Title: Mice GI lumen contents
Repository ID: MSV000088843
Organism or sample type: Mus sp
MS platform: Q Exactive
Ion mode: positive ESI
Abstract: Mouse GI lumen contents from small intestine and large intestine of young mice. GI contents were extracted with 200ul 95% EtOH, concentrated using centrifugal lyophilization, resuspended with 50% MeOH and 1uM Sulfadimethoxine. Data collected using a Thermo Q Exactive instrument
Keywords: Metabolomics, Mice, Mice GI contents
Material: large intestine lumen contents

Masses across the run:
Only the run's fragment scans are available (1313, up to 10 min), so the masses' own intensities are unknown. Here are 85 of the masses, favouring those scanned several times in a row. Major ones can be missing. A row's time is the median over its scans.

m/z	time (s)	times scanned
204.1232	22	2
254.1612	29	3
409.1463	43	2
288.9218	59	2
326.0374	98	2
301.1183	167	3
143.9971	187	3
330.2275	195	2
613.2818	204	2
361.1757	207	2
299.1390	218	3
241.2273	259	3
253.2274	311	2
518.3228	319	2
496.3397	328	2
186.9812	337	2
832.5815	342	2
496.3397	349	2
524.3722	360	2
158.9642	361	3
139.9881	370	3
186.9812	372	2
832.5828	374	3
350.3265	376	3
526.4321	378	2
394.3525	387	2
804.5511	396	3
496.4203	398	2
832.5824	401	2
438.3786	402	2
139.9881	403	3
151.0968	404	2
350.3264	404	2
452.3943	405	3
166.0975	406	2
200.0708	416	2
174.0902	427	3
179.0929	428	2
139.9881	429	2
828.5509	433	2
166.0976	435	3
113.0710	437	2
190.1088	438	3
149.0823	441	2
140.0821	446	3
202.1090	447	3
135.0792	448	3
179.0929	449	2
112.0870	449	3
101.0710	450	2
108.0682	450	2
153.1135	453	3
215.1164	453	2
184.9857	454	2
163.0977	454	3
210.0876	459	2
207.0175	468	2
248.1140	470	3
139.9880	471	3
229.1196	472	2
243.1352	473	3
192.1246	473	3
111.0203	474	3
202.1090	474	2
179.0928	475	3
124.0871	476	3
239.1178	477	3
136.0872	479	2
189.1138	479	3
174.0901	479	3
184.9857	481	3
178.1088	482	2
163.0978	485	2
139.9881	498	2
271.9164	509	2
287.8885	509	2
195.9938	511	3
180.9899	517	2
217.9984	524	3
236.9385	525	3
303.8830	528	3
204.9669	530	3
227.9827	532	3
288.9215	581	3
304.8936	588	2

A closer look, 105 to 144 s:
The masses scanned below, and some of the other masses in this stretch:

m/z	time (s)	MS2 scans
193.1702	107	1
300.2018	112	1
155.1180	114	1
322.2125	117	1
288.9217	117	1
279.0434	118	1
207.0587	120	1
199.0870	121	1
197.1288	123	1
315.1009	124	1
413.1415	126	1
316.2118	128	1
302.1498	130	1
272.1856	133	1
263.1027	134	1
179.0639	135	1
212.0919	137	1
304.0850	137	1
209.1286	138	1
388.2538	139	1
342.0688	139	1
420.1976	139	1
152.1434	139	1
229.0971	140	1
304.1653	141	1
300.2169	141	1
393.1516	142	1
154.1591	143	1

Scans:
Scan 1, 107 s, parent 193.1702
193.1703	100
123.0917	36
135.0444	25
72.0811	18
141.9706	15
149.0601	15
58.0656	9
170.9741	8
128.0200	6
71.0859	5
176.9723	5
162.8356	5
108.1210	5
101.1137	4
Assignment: Best ion formula, uncertain: C12H21N2+. This spectrum alone may not be enough to confirm it.

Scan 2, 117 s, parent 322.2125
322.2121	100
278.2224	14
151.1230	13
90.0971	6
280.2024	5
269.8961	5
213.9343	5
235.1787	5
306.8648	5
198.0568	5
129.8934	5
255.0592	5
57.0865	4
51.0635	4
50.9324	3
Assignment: Best ion formula, uncertain: C17H28N3O3+.

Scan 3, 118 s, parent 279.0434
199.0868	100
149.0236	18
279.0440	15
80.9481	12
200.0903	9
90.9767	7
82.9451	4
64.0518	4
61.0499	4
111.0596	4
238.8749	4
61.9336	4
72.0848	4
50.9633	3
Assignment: Best ion formula, uncertain: C12H11N2O4S+. Confidence 0.55.
Peak assignments:
- 149.0236 C8H5O3+
- 199.0868 C12H11N2O+ (SO3 lost)
- 279.0440 C12H11N2O4S+ (precursor)

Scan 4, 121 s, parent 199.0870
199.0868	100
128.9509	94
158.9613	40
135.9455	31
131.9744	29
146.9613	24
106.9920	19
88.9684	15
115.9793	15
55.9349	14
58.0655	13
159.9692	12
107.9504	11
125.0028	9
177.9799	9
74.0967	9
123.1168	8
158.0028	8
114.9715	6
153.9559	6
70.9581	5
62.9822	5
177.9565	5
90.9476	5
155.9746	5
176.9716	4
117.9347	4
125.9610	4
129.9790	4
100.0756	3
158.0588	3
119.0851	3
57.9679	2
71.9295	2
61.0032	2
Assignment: Small ions: 123.1168 C9H15+, 58.0655 C3H8N+. No confident formula. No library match.

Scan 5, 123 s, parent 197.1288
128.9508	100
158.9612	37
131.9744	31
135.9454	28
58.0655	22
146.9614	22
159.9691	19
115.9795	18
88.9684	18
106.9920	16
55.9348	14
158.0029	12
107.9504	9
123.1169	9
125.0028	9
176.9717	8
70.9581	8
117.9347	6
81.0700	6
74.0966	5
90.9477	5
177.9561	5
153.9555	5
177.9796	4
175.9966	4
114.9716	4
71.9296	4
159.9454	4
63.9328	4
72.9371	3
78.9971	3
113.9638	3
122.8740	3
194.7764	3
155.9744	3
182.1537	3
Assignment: Small ions: 123.1169 C9H15+, 81.0700 C6H9+, 74.0966 C4H12N+, 58.0655 C3H8N+. No confident formula. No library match.

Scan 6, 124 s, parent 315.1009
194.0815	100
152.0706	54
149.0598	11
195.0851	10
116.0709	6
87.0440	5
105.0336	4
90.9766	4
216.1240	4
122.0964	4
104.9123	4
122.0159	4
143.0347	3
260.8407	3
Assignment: Likely formula C13H18N2O5S ([M+H]+, ion C13H19N2O5S+). Confidence 0.75.
Peak assignments:
- 87.0440 C4H7O2+
- 105.0336 C7H5O+
- 116.0709 C5H10NO2+
- 149.0598 C9H9O2+
- 152.0706 C8H10NO2+
- 194.0815 C10H12NO3+

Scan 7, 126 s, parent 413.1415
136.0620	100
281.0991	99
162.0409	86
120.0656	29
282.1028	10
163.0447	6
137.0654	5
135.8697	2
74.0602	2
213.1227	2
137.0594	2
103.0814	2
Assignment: [M+H]+, C15H20N6O8, CC(O)C(NC(=O)Nc1ncnc2c1ncn2C1OC(CO)C(O)C1O)C(=O)O, N6-Threonylcarbamoyladenosine [level 2] Regioisomers cannot be ruled out by MS2.
Peak assignments:
- 74.0602 C3H8NO+
- 120.0656 C4H10NO3+ (*NC(C(=O)O)C(C)O)
- 136.0620 C5H6N5+ protonated adenine
- 137.0594 C8H9O2+
- 162.0409 C6H4N5O+
- 281.0991 C10H13N6O4+ (*n1cnc2c(NC(=O)NC(C(=O)O)C(C)O)ncnc21)

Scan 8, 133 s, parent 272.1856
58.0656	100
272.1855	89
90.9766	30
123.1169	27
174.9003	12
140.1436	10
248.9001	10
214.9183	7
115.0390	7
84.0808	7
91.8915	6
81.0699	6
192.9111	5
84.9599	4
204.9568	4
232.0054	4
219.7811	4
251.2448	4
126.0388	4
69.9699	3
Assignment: Likely formula C14H25NO4 ([M+H]+, ion C14H26NO4+). Confidence 0.97.
Chance of each structure for C14H25NO4 [M+H]+:
- CC1(C)CC(OC(=O)CCCC(=O)O)CC(C)(C)N1 0.35
- COC(=O)CCC(=O)OC1CC(C)(C)NC(C)(C)C1 0.26
- CC(CC(=O)OC1CC(C)(C)NC(C)(C)C1)C(=O)O 0.05
- not listed 0.34
Peak assignments:
- 58.0656 C3H8N+
- 81.0699 C6H9+
- 84.0808 C5H10N+
- 115.0390 C5H7O3+
- 123.1169 C9H15+
- 140.1436 C9H18N+
- 272.1855 C14H26NO4+ (precursor)

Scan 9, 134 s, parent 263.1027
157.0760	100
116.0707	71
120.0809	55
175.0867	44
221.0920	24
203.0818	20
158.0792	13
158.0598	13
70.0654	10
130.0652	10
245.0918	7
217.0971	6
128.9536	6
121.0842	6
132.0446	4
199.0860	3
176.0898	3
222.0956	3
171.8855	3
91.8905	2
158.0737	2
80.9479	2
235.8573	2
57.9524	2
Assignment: The ion is C13H15N2O4+. Confidence 0.92.
Chance of each structure for C13H14N2O4 [M+H]+:
- CC(=O)N1C(C(=O)O)CC2(O)c3ccccc3NC12 0.16
- not listed 0.84
Peak assignments:
- 70.0654 C4H8N+
- 116.0707 C5H10NO2+
- 120.0809 C8H10N+
- 130.0652 C9H8N+
- 132.0446 C8H6NO+
- 157.0760 C10H9N2+
- 158.0598 C10H8NO+
- 175.0867 C10H11N2O+ (C3H4O3 lost)
- 203.0818 C11H11N2O2+ (C2H4O2 lost)
- 217.0971 C12H13N2O2+ (CH2O2 lost)
- 221.0920 C11H13N2O3+ (C2H2O lost)
- 245.0918 C13H13N2O3+ (H2O lost)

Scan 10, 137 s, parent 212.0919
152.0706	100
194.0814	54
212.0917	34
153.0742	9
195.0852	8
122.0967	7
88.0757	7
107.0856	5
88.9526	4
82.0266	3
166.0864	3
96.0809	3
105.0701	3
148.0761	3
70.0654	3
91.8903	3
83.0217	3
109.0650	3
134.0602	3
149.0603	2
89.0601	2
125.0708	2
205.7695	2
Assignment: Likely formula C10H13NO4 ([M+H]+, ion C10H14NO4+). Confidence 0.90.
Chance of each structure for C10H13NO4 [M+H]+:
- CC(=O)OCc1c(CO)cnc(C)c1O 0.08
- CC(=O)OCc1cnc(C)c(O)c1CO (in silico) 0.03
- not listed 0.89
Peak assignments:
- 88.0757 C4H10NO+
- 107.0856 C8H11+
- 122.0967 C8H12N+ (C2H2O4 lost)
- 152.0706 C8H10NO2+ (C2H4O2 lost)
- 194.0814 C10H12NO3+ (H2O lost)
- 212.0917 C10H14NO4+ (precursor)

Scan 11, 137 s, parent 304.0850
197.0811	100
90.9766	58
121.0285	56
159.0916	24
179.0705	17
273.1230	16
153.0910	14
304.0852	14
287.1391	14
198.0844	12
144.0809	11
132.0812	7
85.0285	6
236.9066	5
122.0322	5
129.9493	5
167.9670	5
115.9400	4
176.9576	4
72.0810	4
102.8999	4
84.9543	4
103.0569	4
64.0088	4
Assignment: Small ions: 159.0916 C10H11N2+, 144.0809 C10H10N+, 132.0812 C9H10N+, 85.0285 C4H5O2+. Possible markers: 159.0916 (tryptophan immonium). No confident formula. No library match.

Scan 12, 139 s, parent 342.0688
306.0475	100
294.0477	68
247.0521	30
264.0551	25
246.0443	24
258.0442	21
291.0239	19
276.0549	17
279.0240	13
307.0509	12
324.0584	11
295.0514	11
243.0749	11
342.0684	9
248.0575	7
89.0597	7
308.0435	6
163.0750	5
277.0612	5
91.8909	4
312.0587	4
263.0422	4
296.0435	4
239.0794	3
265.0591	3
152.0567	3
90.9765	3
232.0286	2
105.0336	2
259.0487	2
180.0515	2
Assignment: Precursor loses H2O to 324.0584, 2 H2O to 306.0475. Small ions: 89.0597 C4H9O2+. No confident formula. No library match.

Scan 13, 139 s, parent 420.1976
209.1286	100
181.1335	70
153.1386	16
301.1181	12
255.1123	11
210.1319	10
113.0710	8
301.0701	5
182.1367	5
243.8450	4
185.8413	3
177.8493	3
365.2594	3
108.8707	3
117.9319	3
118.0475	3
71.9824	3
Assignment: Small ions: 153.1386 C9H17N2+, 113.0710 C5H9N2O+. Candidate ion formulas, none certain: C17H30N3O9+, score 0.38. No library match.

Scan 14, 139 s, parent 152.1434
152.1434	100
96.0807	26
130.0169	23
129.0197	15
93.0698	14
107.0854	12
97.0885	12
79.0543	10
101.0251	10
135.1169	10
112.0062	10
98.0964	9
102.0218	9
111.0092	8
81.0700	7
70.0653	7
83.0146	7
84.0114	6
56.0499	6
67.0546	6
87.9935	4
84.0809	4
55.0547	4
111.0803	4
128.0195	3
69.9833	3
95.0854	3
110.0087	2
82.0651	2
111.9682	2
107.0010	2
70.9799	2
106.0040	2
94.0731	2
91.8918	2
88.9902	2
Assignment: The ion is C10H18N+. Confidence 0.98.
Peak assignments:
- 55.0547 C4H7+ (C6H11N lost)
- 56.0499 C3H6N+ (C7H12 lost)
- 67.0546 C5H7+ (C5H11N lost)
- 70.0653 C4H8N+ (C6H10 lost)
- 79.0543 C6H7+ (C4H11N lost)
- 81.0700 C6H9+ (C4H9N lost)
- 82.0651 C5H8N+ (C5H10 lost)
- 84.0809 C5H10N+ (C5H8 lost)
- 93.0698 C7H9+ (C3H9N lost)
- 95.0854 C7H11+ (C3H7N lost)
- 96.0807 C6H10N+ (C4H8 lost)
- 98.0964 C6H12N+ (C4H6 lost)
- 107.0854 C8H11+ (C2H7N lost)
- 135.1169 C10H15+ (NH3 lost)
- 152.1434 C10H18N+ (precursor)

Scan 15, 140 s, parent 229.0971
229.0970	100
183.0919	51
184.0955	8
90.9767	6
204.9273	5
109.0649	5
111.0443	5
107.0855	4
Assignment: Likely formula C13H12N2O2 ([M+H]+, ion C13H13N2O2+). Confidence 0.90.
Peak assignments:
- 109.0649 C7H9O+
- 111.0443 C6H7O2+
- 183.0919 C12H11N2+ (CH2O2 lost)
- 229.0970 C13H13N2O2+ (precursor)

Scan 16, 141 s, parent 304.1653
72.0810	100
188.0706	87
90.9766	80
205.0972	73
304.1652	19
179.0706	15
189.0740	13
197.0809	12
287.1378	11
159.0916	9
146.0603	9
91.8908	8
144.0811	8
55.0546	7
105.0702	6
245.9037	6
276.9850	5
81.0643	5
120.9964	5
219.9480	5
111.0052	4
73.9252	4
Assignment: Likely Val-trp, CC(C)C(N)C(=O)NC(Cc1c[nH]c2ccccc12)C(=O)O or a close isomer (C16H21N3O3, [M+H]+). Confidence 0.83. Likely class: Carboxylic acids and derivatives.
Peak assignments:
- 55.0546 C4H7+
- 72.0810 C4H10N+
- 105.0702 C8H9+
- 144.0811 C10H10N+
- 146.0603 C9H8NO+
- 159.0916 C10H11N2+
- 179.0706 C10H11O3+
- 188.0706 C11H10NO2+
- 205.0972 C11H13N2O2+ (C5H9NO lost)
- 304.1652 C16H22N3O3+ (precursor)

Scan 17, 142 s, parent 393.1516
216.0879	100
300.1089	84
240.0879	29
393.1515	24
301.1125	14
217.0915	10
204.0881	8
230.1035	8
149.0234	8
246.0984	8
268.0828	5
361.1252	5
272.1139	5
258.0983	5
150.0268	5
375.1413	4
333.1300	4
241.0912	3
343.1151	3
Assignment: [M+H]+ of C16H20N6O6; best candidate, uncertain: COC(=O)NC(C(=O)OC)C(O)Cc1c(C)nc2n(C)c3nc[nH]c3c(=O)n12. Confidence 0.67. Likely class: Carboxylic acids and derivatives.
Chance of each structure for C16H20N6O6 [M+H]+:
- COC(=O)NC(C(=O)OC)C(O)Cc1c(C)nc2n(C)c3nc[nH]c3c(=O)n12 0.67
- COC(=O)NC(CC(O)c1c(C)nc2n(C)c3nc[nH]c3c(=O)n12)C(=O)OC (in silico) 0.03
- not listed 0.30
Peak assignments:
- 149.0234 C8H5O3+
- 204.0881 C9H10N5O+
- 216.0879 C10H10N5O+
- 230.1035 C11H12N5O+
- 240.0879 C12H10N5O+
- 246.0984 C11H12N5O2+
- 300.1089 C14H14N5O3+ (C2H7NO3 lost)
- 361.1252 C15H17N6O5+ (CH4O lost)
- 375.1413 C16H19N6O5+ (H2O lost)
- 393.1515 C16H21N6O6+ (precursor)

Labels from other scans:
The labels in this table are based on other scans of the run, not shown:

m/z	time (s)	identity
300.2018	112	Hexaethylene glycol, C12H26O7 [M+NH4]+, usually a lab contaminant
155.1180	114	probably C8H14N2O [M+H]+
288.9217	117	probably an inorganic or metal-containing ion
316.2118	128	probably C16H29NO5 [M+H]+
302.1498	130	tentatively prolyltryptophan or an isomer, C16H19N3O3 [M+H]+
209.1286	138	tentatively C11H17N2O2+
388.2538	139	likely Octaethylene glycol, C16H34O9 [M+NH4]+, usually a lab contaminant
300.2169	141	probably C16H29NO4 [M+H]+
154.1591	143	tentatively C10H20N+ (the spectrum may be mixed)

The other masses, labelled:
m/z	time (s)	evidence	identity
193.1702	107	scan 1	tentatively C12H21N2+
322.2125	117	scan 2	tentatively C17H28N3O3+
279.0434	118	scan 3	tentatively C12H11N2O4S+
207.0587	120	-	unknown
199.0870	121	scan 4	unknown
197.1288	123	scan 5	unknown
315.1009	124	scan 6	probably C13H18N2O5S [M+H]+
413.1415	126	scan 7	putatively N6-Threonylcarbamoyladenosine, C15H20N6O8 [M+H]+
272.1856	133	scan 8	probably C14H25NO4 [M+H]+
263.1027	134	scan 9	C13H15N2O4+
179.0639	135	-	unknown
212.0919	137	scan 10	probably C10H13NO4 [M+H]+
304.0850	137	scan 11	unknown
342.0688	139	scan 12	unknown
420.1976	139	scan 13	unknown
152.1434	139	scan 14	C10H18N+
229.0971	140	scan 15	probably C13H12N2O2 [M+H]+
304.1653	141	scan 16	likely Val-trp or an isomer, C16H21N3O3 [M+H]+
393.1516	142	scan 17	tentatively COC(=O)NC(C(=O)OC)C(O)Cc1c(C)nc2n(C)c3nc[nH]c3c(=O)n12, C16H20N6O6 [M+H]+